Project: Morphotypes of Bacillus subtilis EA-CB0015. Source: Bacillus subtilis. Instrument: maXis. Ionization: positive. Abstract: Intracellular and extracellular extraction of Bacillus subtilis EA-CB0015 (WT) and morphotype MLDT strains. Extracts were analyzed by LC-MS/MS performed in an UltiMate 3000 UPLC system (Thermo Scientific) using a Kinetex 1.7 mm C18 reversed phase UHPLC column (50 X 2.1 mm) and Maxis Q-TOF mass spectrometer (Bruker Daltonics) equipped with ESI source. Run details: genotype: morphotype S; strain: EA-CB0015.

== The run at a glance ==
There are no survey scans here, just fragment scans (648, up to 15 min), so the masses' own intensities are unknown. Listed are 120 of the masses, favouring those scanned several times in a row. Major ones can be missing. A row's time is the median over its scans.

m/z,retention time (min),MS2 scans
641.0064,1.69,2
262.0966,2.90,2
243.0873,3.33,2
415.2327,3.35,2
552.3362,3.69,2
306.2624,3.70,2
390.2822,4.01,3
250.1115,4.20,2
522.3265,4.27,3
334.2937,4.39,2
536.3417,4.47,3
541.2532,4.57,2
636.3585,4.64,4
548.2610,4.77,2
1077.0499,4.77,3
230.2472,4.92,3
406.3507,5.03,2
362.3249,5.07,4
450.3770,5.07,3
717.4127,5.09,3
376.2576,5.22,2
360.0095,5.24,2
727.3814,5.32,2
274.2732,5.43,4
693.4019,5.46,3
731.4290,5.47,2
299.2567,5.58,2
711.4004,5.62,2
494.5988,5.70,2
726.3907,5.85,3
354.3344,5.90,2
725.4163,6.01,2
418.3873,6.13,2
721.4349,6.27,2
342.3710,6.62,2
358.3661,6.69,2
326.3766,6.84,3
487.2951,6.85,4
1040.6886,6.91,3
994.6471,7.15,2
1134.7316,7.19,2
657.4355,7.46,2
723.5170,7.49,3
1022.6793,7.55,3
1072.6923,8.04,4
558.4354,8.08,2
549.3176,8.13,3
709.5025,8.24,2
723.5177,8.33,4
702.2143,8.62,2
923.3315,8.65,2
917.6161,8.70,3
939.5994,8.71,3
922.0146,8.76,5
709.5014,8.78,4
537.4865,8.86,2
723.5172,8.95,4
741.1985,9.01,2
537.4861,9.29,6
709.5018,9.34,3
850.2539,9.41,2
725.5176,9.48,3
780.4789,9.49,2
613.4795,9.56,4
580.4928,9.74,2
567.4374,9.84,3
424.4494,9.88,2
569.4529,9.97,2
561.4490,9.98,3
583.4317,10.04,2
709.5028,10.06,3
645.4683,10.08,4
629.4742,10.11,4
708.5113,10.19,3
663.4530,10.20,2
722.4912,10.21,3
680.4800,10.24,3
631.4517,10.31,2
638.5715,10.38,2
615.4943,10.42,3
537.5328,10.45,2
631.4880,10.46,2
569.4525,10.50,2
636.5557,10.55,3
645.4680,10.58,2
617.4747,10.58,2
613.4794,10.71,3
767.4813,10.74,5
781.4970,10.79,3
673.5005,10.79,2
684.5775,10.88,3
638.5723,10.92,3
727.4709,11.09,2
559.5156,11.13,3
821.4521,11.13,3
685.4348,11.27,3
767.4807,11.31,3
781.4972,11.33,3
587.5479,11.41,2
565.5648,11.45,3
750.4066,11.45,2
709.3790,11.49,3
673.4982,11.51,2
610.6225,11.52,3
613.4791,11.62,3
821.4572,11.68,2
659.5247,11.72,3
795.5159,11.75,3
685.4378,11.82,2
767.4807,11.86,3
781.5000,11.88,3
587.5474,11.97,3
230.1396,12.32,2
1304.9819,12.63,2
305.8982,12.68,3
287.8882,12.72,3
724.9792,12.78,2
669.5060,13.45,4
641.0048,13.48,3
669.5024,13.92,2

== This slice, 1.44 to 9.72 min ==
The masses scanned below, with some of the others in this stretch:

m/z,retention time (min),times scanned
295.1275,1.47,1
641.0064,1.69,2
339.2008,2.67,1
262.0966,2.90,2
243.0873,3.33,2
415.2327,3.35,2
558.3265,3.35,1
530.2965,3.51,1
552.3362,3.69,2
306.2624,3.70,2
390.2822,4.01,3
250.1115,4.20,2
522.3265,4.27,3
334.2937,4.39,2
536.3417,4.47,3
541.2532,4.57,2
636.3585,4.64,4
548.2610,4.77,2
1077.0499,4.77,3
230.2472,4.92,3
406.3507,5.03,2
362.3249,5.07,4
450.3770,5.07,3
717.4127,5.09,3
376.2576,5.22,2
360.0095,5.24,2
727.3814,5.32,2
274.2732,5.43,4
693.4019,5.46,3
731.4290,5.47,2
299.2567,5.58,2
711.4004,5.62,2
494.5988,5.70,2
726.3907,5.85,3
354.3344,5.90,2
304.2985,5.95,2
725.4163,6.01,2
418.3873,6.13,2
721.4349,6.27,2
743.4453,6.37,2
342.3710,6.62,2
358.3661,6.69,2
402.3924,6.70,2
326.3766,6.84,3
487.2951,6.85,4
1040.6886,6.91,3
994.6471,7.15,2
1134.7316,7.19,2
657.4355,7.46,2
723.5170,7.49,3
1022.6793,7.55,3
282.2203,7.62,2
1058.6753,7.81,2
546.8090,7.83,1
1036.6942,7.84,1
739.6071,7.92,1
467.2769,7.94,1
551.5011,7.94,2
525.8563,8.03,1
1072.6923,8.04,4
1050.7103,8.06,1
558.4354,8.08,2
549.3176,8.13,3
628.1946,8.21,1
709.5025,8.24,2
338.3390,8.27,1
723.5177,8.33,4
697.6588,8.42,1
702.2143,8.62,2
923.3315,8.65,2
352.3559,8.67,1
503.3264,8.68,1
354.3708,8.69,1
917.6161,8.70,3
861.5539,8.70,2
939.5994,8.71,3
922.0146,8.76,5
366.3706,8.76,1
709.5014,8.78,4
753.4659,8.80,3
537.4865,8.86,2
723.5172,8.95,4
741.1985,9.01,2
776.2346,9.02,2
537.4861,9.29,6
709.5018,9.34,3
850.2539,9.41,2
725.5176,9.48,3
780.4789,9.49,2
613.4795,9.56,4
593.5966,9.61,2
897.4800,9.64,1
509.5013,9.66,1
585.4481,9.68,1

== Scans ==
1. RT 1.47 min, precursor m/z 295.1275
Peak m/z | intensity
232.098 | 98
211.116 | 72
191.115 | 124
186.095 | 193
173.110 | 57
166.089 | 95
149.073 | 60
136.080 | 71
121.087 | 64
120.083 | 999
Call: Best ion formula, uncertain: C14H19N2O5+. Some main peaks are unassigned, so the spectrum may be mixed.

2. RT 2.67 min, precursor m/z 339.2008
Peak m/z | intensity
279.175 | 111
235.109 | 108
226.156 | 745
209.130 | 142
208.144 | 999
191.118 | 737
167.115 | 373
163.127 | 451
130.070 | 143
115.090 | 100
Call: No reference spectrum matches. Tentative formulas, best first: C16H27N4O4+ 0.51. Top candidate: [M+H]+ of C16H26N4O4. Under C16H27N4O4+: assigned product ions: 235.109 C12H15N2O3+, 226.156 C11H20N3O2+, 209.130 C11H17N2O2+, 208.144 C11H18N3O+, 191.118 C11H15N2O+, 167.115 C4H15N4O3+.

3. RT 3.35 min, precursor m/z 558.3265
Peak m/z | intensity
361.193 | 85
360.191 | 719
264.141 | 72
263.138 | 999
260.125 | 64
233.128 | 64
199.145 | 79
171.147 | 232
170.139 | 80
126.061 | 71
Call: Best ion formula, uncertain: C29H44N5O6+.
Annotated peaks:
- 199.145: C10H19N2O2+
- 260.125: C10H18N3O5+

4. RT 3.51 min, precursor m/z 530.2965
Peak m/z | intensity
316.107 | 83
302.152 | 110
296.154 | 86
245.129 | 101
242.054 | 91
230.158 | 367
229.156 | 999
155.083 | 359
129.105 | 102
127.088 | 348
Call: C27H40N5O6+; most likely C27H39N5O6 as [M+H]+. No structure assigned. Likely class: Polypeptides. This scan alone may not settle the call.
Candidates for C27H39N5O6 [M+H]+, with the chance of each:
- 0.44 CCC(C)C(NC(=O)C1CCCN1C(=O)C(Cc1ccccc1)NC(=O)C1CCCN1C(=O)CN)C(=O)O
- 0.19 CC(C)CC(NC(=O)C1CCCN1C(=O)C(Cc1ccccc1)NC(=O)C1CCCN1C(=O)CN)C(=O)O
- 0.37 not listed
Annotated peaks:
- 127.088: C6H11N2O+
- 155.083: C7H11N2O2+
- 229.156: C11H21N2O3+
- 242.054: C7H8N5O5+
- 245.129: C14H17N2O2+
- 296.154: C16H18N5O+
- 302.152: C16H20N3O3+
- 316.107: C14H14N5O4+

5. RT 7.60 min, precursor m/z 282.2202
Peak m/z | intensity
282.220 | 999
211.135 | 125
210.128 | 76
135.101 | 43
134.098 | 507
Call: The ion is C20H28N+. This scan alone may not settle the call.

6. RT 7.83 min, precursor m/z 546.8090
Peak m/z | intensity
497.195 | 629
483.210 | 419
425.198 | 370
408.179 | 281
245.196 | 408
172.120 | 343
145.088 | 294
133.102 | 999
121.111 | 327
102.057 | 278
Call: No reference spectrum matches. No confident formula. Fragments with one fitting formula: 133.102 C10H13+.

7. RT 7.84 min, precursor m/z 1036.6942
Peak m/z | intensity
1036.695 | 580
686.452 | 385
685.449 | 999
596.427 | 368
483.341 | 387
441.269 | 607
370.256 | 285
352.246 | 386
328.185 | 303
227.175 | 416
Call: C53H94N7O13+; most likely C53H93N7O13 as [M+H]+. No structure assigned.
Candidates for C53H93N7O13 [M+H]+, with the chance of each:
- 0.11 Surfactin C, CC(C)CCCCCCCCCC1CC(O)=NC(CCC(=O)O)C(O)=NC(CC(C)C)C(O)=NC(CC(C)C)C(O)=NC(C(C)C)C(O)=NC(CC(=O)O)C(O)=NC(CC(C)C)C(O)=NC(CC(C)C)C(=O)O1
- 0.11 CCCCCCCCCCCCC1CC(=O)NC(CCC(=O)O)C(=O)NC(CC(C)C)C(=O)NC(CC(C)C)C(=O)NC(C(C)C)C(=O)NC(CC(=O)O)C(=O)NC(CC(C)C)C(=O)NC(CC(C)C)C(=O)O1
- 0.06 CCC(C)CCCCCCCCC1CC(O)=NC(CCC(=O)O)C(O)=NC(CC(C)C)C(O)=NC(CC(C)C)C(O)=NC(C(C)C)C(O)=NC(CC(=O)O)C(O)=NC(CC(C)C)C(O)=NC(CC(C)C)C(=O)O1
- 0.04 CC(C)CCCCCCCCCCC1OC(=O)C(CC(C)C)NC(=O)C(CC(C)C)NC(=O)C(CC(=O)O)NC(=O)C(C(C)C)NC(=O)C(CC(C)C)NC(=O)C(CC(C)C)NC(=O)C(CCC(=O)O)NC1=O
- 0.68 not listed
Annotated peaks:
- 227.175: C12H23N2O2+
- 1036.695: precursor

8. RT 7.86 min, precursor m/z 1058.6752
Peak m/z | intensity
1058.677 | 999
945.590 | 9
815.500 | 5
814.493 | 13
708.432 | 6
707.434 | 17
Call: Elutes with scan 7, and together they fit one molecule, C53H93N7O13, as [M+H]+ there and [M+Na]+ here. [M+Na]+ of C53H93N7O13; a weak lead is CCCCCCCCCCCCCC1CC(=O)NC(CCC(=O)O)C(=O)NC(C(C)C)C(=O)NC(CC(C)C)C(=O)NC(C(C)C)C(=O)NC(CC(=O)O)C(=O)NC(CC(C)C)C(=O)NC(CC(C)C)C(=O)O1 or something close to it. Likely class: Peptidomimetics.

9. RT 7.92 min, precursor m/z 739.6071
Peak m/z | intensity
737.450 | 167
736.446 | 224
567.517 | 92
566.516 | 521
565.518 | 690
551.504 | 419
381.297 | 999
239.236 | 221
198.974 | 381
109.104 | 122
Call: Best ion formula, uncertain: C42H84NaO8+. This scan alone may not settle the call.
Annotated peaks:
- 239.236: C16H31O+
- 381.297: C21H42NaO4+
- 567.517: C39H67O2+

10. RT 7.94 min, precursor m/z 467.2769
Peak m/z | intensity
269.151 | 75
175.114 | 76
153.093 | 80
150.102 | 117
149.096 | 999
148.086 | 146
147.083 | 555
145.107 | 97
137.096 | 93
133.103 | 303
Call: Best ion formula, uncertain: C29H39O5+. This scan alone may not settle the call.
Annotated peaks:
- 133.103: C10H13+
- 137.096: C9H13O+
- 149.096: C10H13O+
- 153.093: C9H13O2+

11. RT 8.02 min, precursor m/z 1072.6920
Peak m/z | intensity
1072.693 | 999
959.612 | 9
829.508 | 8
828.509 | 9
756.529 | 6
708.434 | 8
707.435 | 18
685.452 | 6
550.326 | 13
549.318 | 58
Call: Best ion formula, uncertain: C54H95N7NaO13+.

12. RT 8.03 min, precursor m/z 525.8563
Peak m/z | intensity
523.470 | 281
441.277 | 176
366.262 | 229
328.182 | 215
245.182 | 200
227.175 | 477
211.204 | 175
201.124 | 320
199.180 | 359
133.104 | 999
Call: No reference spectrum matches. No confident formula.

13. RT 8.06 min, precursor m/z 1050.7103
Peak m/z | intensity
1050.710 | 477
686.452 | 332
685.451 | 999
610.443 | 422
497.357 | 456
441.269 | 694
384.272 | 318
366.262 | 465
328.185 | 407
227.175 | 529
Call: Surfactin D, CC(C)CCCCCCCCCCC1CC(=O)NC(CCC(=O)O)C(=O)NC(CC(C)C)C(=O)NC(CC(C)C)C(=O)NC(C(C)C)C(=O)NC(CC(=O)O)C(=O)NC(CC(C)C)C(=O)NC(CC(C)C)C(=O)O1 or a close isomer (C54H95N7O13, [M+H]+). Likely class: Peptidomimetics.
Candidates for C54H95N7O13 [M+H]+, with the chance of each:
- 0.05 Surfactin D, CC(C)CCCCCCCCCCC1CC(=O)NC(CCC(=O)O)C(=O)NC(CC(C)C)C(=O)NC(CC(C)C)C(=O)NC(C(C)C)C(=O)NC(CC(=O)O)C(=O)NC(CC(C)C)C(=O)NC(CC(C)C)C(=O)O1
- 0.04 CCCCCCCCCCCCCC1CC(=O)NC(CCC(=O)O)C(=O)NC(CC(C)C)C(=O)NC(CC(C)C)C(=O)NC(C(C)C)C(=O)NC(CC(=O)O)C(=O)NC(CC(C)C)C(=O)NC(CC(C)C)C(=O)O1 (in silico)
- 0.04 CCCC1NC(=O)C(CCC(=O)O)NC(=O)CC(CCCCCCCCCCCC(C)C)OC(=O)C(C(C)C)NC(=O)C(CC(C)C)NC(=O)C(CC(=O)O)NC(=O)C(CC(C)C)NC(=O)C(CC(C)C)NC1=O
- 0.87 not listed
Annotated peaks:
- 227.175: C12H23N2O2+
- 1050.710: precursor

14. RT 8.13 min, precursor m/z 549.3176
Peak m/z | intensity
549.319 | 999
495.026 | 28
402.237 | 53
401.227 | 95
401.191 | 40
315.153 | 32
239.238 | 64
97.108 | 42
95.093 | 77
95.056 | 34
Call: Best ion formula, uncertain: C32H46NaO6+. Another ion of the same compound would help confirm this.

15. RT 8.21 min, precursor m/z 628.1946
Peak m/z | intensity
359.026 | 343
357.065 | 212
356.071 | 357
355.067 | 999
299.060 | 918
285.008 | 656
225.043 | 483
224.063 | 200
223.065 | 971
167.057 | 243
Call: Reads as siloxane background ion.

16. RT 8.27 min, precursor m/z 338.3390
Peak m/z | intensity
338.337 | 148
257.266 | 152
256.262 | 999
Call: [M+H]+ of C22H43NO; a weak lead is N-cyclohexylhexadecanamide, CCCCCCCCCCCCCCCC(=O)NC1CCCCC1 or something close to it. This scan alone may not settle the call.
Annotated peaks:
- 256.262: C16H34NO+

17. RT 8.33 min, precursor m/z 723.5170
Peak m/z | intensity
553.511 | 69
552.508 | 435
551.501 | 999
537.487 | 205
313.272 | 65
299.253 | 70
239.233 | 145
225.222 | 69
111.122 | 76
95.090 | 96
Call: Best ion formula, uncertain: C38H76O10P+.
Annotated peaks:
- 225.222: C15H29O+
- 313.272: C19H37O3+
- 537.487: C34H65O4+

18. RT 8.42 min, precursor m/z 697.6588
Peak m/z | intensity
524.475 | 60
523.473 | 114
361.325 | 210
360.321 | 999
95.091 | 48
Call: The ion is C44H86N2NaO2+. Another ion of the same compound would help confirm this.

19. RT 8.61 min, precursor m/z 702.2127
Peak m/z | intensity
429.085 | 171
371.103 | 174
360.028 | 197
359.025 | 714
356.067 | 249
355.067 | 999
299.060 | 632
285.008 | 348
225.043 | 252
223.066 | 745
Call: Reads as siloxane background ion.

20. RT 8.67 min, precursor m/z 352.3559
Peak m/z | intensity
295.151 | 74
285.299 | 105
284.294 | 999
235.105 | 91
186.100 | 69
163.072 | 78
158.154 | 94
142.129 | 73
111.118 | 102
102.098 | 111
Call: Likely amylamine-C18:1, CCCCCCCCC=CCCCCCCCC(=O)NCCCCC or a close isomer (C23H45NO, [M+H]+).
Annotated peaks:
- 111.118: C8H15+
- 158.154: C9H20NO+
- 284.294: C18H38NO+

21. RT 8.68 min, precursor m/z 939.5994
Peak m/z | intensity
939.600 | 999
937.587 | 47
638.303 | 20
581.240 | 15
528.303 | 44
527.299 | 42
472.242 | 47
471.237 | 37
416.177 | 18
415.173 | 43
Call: Best ion formula, uncertain: C56H84NaO10+.
Candidates for C56H84O10 [M+Na]+, with the chance of each:
- 0.38 CC(C)(C)c1cc(CCC(=O)OCC(CO)(COC(=O)CCc2cc(C(C)(C)C)c(O)c(C(C)(C)C)c2)COC(=O)CCc2cc(C(C)(C)C)c(O)c(C(C)(C)C)c2)cc(C(C)(C)C)c1O
- 0.62 not listed

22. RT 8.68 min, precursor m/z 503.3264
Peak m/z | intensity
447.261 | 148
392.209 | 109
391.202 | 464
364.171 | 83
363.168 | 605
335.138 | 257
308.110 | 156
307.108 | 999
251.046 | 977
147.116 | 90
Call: Tentatively bis(2,4-ditert-butylphenyl) ethyl phosphate, CCOP(=O)(Oc1ccc(C(C)(C)C)cc1C(C)(C)C)Oc1ccc(C(C)(C)C)cc1C(C)(C)C (C30H47O4P, [M+H]+). This scan alone may not settle the call.
Candidates for C30H47O4P [M+H]+, with the chance of each:
- 0.60 bis(2,4-ditert-butylphenyl) ethyl phosphate, CCOP(=O)(Oc1ccc(C(C)(C)C)cc1C(C)(C)C)Oc1ccc(C(C)(C)C)cc1C(C)(C)C
- 0.40 not listed
Annotated peaks:
- 147.116: C11H15+
- 251.046: C12H12O4P+
- 307.108: C16H20O4P+
- 391.202: C22H32O4P+

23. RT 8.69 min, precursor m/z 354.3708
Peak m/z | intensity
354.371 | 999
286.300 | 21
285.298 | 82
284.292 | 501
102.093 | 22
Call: The ion is C23H48NO+. This scan alone may not settle the call.

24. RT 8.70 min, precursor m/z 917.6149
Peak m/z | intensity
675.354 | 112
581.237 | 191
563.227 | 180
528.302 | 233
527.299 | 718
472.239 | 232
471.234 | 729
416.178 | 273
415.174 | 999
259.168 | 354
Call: [M+H]+ of C56H84O10, probably CC(C)(C)c1cc(CCC(=O)OCC(CO)(COC(=O)CCc2cc(C(C)(C)C)c(O)c(C(C)(C)C)c2)COC(=O)CCc2cc(C(C)(C)C)c(O)c(C(C)(C)C)c2)cc(C(C)(C)C)c1O.
Candidates for C56H84O10 [M+H]+, with the chance of each:
- 0.72 CC(C)(C)c1cc(CCC(=O)OCC(CO)(COC(=O)CCc2cc(C(C)(C)C)c(O)c(C(C)(C)C)c2)COC(=O)CCc2cc(C(C)(C)C)c(O)c(C(C)(C)C)c2)cc(C(C)(C)C)c1O
- 0.28 not listed
Annotated peaks:
- 259.168: C17H23O2+
- 471.234: C34H31O2+
- 527.299: C31H43O7+
- 563.227: C32H35O9+
- 581.237: C32H37O10+
- 675.354: C40H51O9+

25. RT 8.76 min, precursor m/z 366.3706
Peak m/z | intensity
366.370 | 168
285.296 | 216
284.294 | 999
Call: C24H48NO+; most likely C24H47NO as [M+H]+. No structure assigned. This scan alone may not settle the call.
Candidates for C24H47NO [M+H]+, with the chance of each:
- 0.23 N-cyclohexyloctadecanamide, CCCCCCCCCCCCCCCCCC(=O)NC1CCCCC1
- 0.77 not listed
Annotated peaks:
- 284.294: C18H38NO+
- 366.370: precursor

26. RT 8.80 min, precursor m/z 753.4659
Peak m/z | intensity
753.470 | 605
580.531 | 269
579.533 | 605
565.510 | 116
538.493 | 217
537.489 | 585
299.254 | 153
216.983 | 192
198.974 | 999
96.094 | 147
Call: Best ion formula, uncertain: C39H71NaO10P+.
Annotated peaks:
- 579.533: C37H71O4+
- 753.470: precursor

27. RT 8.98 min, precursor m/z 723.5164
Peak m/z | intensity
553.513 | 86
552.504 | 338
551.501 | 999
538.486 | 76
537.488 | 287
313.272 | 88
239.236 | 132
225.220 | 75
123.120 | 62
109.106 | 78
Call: Best ion formula, uncertain: C38H76O10P+.
Annotated peaks:
- 239.236: C16H31O+
- 313.272: C19H37O3+
- 537.488: C34H65O4+

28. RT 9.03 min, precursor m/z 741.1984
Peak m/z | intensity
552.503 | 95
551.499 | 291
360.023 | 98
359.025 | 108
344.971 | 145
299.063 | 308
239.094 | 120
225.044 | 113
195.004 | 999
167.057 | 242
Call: Reads as siloxane background ion. This scan alone may not settle the call.

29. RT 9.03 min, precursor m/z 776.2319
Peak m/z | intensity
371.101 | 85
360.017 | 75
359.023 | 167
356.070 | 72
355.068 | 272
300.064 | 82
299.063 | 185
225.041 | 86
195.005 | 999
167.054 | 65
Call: Reads as siloxane background ion. This scan alone may not settle the call.

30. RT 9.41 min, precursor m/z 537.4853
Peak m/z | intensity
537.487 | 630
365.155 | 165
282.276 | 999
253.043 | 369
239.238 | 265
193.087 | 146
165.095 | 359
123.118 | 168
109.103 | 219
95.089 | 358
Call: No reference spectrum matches. No confident formula. Fragments with one fitting formula: 123.118 C9H15+, 109.103 C8H13+.

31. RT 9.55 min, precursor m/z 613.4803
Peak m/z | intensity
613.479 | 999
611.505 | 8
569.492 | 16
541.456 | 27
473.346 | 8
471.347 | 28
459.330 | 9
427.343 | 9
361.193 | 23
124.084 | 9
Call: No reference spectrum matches. No confident formula. Neutral losses: CO2 to 569.492.

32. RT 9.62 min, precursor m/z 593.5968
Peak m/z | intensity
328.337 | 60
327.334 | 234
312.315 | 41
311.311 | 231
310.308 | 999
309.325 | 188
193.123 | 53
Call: The ion is C38H77N2O2+. This scan alone may not settle the call.

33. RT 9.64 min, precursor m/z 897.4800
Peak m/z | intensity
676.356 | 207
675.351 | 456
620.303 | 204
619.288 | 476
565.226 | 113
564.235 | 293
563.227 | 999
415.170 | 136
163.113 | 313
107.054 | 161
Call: Best ion formula, uncertain: C53H69O12+.
Candidates for C53H68O12 [M+H]+, with the chance of each:
- 0.14 CC(C)(C)c1cc(CCC(=O)OCC(COC(=O)CCc2ccc(O)cc2)(COC(=O)CCc2ccc(O)cc2)COC(=O)CCc2cc(C(C)(C)C)c(O)c(C(C)(C)C)c2)ccc1O (in silico)
- 0.86 not listed
Annotated peaks:
- 163.113: C11H15O+
- 415.170: C30H23O2+
- 563.227: C32H35O9+
- 619.288: C36H43O9+
- 675.351: C40H51O9+

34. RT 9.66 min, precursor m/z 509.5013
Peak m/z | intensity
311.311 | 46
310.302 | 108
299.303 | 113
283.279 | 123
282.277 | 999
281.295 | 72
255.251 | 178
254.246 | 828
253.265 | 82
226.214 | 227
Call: The ion is C32H65N2O2+. This scan alone may not settle the call.

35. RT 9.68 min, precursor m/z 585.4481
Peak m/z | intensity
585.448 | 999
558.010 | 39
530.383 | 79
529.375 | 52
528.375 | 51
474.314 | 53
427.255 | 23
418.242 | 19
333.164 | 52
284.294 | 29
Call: The ion is C35H62NaO5+. Another ion of the same compound would help confirm this.

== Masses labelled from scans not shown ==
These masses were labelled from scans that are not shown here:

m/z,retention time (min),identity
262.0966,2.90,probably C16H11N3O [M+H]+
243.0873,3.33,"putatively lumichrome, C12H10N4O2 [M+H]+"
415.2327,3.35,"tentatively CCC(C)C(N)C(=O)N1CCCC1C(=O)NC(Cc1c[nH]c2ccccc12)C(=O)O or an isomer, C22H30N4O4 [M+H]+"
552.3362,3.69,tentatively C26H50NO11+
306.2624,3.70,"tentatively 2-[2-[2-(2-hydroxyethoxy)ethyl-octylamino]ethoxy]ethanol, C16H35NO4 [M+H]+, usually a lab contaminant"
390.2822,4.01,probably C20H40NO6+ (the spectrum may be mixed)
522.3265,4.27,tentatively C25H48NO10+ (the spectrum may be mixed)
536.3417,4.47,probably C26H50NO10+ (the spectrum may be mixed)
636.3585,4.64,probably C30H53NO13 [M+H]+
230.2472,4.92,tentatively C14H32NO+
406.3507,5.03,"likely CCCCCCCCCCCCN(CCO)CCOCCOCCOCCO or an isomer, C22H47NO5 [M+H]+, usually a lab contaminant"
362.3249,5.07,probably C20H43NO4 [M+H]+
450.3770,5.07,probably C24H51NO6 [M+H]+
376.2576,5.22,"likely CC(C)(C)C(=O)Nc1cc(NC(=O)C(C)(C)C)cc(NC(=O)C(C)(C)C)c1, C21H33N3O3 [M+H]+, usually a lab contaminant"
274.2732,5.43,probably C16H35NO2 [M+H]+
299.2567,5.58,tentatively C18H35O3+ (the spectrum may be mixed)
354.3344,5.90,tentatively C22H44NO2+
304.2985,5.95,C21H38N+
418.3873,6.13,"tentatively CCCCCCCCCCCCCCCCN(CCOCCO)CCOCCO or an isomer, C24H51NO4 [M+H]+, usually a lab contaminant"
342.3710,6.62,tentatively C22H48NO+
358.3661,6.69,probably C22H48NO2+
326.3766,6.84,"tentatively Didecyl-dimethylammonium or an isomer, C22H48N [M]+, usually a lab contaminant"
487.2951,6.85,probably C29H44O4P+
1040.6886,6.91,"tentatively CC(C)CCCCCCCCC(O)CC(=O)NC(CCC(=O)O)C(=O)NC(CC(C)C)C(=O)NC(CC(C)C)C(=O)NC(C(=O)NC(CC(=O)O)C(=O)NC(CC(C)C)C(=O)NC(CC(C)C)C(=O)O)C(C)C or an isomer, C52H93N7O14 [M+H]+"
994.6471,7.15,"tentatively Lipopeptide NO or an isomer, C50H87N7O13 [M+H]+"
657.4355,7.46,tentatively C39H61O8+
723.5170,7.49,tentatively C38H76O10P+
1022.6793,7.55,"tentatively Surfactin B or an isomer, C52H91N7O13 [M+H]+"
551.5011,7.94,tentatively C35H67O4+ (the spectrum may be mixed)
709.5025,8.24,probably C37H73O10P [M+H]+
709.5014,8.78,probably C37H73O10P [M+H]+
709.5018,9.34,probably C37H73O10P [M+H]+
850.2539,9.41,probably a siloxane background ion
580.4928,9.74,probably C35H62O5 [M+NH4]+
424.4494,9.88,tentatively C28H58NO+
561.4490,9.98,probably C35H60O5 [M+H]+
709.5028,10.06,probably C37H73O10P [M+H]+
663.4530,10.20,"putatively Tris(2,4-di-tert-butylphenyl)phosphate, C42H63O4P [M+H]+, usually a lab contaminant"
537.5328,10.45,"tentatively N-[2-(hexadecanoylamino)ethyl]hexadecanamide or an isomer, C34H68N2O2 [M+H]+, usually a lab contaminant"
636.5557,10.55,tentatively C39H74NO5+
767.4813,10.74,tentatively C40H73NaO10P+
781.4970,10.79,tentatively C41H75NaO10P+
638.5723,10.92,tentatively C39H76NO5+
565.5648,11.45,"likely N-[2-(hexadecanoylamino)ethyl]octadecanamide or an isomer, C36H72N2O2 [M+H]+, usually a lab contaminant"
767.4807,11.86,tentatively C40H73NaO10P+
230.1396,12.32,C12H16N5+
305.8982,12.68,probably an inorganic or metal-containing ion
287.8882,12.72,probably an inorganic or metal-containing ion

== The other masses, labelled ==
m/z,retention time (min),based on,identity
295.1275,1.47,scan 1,tentatively C14H19N2O5+ (the spectrum may be mixed)
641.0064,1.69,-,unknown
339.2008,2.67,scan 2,unknown
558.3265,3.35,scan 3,tentatively C29H44N5O6+
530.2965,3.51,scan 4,probably C27H39N5O6 [M+H]+
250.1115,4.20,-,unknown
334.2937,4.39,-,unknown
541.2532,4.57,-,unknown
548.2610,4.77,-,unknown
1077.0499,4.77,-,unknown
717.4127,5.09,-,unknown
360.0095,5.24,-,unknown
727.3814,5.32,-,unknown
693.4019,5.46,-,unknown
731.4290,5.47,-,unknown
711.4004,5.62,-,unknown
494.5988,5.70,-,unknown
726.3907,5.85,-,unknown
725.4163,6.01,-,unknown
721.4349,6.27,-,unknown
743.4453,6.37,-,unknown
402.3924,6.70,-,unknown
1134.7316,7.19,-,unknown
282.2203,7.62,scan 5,probably C20H28N+
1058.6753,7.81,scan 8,"tentatively CCCCCCCCCCCCCC1CC(=O)NC(CCC(=O)O)C(=O)NC(C(C)C)C(=O)NC(CC(C)C)C(=O)NC(C(C)C)C(=O)NC(CC(=O)O)C(=O)NC(CC(C)C)C(=O)NC(CC(C)C)C(=O)O1 or an isomer, C53H93N7O13 [M+Na]+"
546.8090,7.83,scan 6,unknown
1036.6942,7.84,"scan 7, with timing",probably [M+H]+ of the molecule that gives 1058.6753 (C53H93N7O13)
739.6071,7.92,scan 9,tentatively C42H84NaO8+
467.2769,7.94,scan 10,tentatively C29H39O5+
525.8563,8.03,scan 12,unknown
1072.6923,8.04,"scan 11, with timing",probably [M+Na]+ of the molecule that gives 1050.7103 (Surfactin D or an isomer)
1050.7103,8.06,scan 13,"Surfactin D or an isomer, C54H95N7O13 [M+H]+"
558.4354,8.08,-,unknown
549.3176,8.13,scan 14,tentatively C32H46NaO6+
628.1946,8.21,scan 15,probably a siloxane background ion
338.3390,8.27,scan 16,"tentatively N-cyclohexylhexadecanamide or an isomer, C22H43NO [M+H]+, usually a lab contaminant"
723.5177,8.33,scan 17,tentatively C38H76O10P+
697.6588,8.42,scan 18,probably C44H86N2NaO2+
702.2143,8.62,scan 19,probably a siloxane background ion
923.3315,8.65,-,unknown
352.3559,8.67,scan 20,"likely amylamine-C18:1 or an isomer, C23H45NO [M+H]+, usually a lab contaminant"
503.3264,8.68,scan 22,"tentatively bis(2,4-ditert-butylphenyl) ethyl phosphate, C30H47O4P [M+H]+, usually a lab contaminant"
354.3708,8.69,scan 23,probably C23H48NO+
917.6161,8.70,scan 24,"likely CC(C)(C)c1cc(CCC(=O)OCC(CO)(COC(=O)CCc2cc(C(C)(C)C)c(O)c(C(C)(C)C)c2)COC(=O)CCc2cc(C(C)(C)C)c(O)c(C(C)(C)C)c2)cc(C(C)(C)C)c1O, C56H84O10 [M+H]+, usually a lab contaminant"
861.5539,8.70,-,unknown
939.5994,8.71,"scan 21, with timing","probably [M+Na]+ of the molecule that gives 917.6161 (C56H84O10), usually a lab contaminant"
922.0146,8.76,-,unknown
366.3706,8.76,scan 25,probably C24H47NO [M+H]+
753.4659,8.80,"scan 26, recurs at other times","tentatively C39H71NaO10P+ (perhaps background, or a peak's tail)"
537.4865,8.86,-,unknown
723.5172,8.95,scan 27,tentatively C38H76O10P+
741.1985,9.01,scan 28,probably a siloxane background ion
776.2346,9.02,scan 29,probably a siloxane background ion
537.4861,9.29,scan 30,unknown
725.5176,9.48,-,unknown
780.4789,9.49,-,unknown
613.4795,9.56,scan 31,unknown
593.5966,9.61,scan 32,probably C38H77N2O2+
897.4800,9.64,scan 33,tentatively C53H69O12+
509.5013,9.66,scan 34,probably C32H65N2O2+
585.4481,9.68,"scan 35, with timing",probably [M+Na]+ of the molecule that gives 580.4928 (C35H62O5)
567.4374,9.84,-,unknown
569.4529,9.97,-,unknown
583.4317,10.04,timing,probably [M+Na]+ of the molecule that gives 561.4490 (C35H60O5)
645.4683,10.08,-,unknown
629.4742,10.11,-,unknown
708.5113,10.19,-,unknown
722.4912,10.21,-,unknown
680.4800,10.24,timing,"probably [M+NH4]+ of the molecule that gives 663.4530 (putatively Tris(2,4-di-tert-butylphenyl)phosphate), usually a lab contaminant"
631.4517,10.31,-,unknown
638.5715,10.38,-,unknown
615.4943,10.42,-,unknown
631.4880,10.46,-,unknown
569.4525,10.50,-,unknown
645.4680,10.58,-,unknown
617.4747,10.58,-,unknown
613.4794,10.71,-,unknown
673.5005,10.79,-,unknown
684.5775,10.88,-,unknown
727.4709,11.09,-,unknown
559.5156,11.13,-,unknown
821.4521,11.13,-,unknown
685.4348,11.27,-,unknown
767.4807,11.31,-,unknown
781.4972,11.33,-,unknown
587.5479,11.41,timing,"probably [M+Na]+ of the molecule that gives 565.5648 (likely N-[2-(hexadecanoylamino)ethyl]octadecanamide or an isomer), usually a lab contaminant"
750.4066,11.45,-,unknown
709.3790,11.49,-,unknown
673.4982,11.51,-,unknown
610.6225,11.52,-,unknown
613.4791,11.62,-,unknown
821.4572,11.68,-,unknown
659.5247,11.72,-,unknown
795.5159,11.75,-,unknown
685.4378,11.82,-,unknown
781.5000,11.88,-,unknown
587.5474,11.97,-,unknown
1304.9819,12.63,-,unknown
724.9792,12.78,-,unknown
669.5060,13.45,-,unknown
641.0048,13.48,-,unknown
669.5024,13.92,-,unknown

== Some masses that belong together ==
- At 7.81 min, 2 masses probably come from one molecule, tentatively CCCCCCCCCCCCCC1CC(=O)NC(CCC(=O)O)C(=O)NC(C(C)C)C(=O)NC(CC(C)C)C(=O)NC(C(C)C)C(=O)NC(CC(=O)O)C(=O)NC(CC(C)C)C(=O)NC(CC(C)C)C(=O)O1 or an isomer (C53H93N7O13): 1058.6753 [M+Na]+ and 1036.6942 [M+H]+.
- At 8.06 min, 2 masses probably come from one molecule, Surfactin D or an isomer (C54H95N7O13): 1050.7103 [M+H]+ and 1072.6923 [M+Na]+.
- At 8.70 min, 2 masses probably come from one molecule, likely CC(C)(C)c1cc(CCC(=O)OCC(CO)(COC(=O)CCc2cc(C(C)(C)C)c(O)c(C(C)(C)C)c2)COC(=O)CCc2cc(C(C)(C)C)c(O)c(C(C)(C)C)c2)cc(C(C)(C)C)c1O (C56H84O10), usually a lab contaminant: 917.6161 [M+H]+ and 939.5994 [M+Na]+.
- At 9.74 min, 2 masses probably come from one molecule, C35H62O5: 580.4928 [M+NH4]+ and 585.4481 [M+Na]+.
- At 9.98 min, 2 masses probably come from one molecule, C35H60O5: 561.4490 [M+H]+ and 583.4317 [M+Na]+.
- At 10.20 min, 2 masses probably come from one molecule, putatively Tris(2,4-di-tert-butylphenyl)phosphate (C42H63O4P), usually a lab contaminant: 663.4530 [M+H]+ and 680.4800 [M+NH4]+.
- At 11.45 min, 2 masses probably come from one molecule, likely N-[2-(hexadecanoylamino)ethyl]octadecanamide or an isomer (C36H72N2O2), usually a lab contaminant: 565.5648 [M+H]+ and 587.5479 [M+Na]+.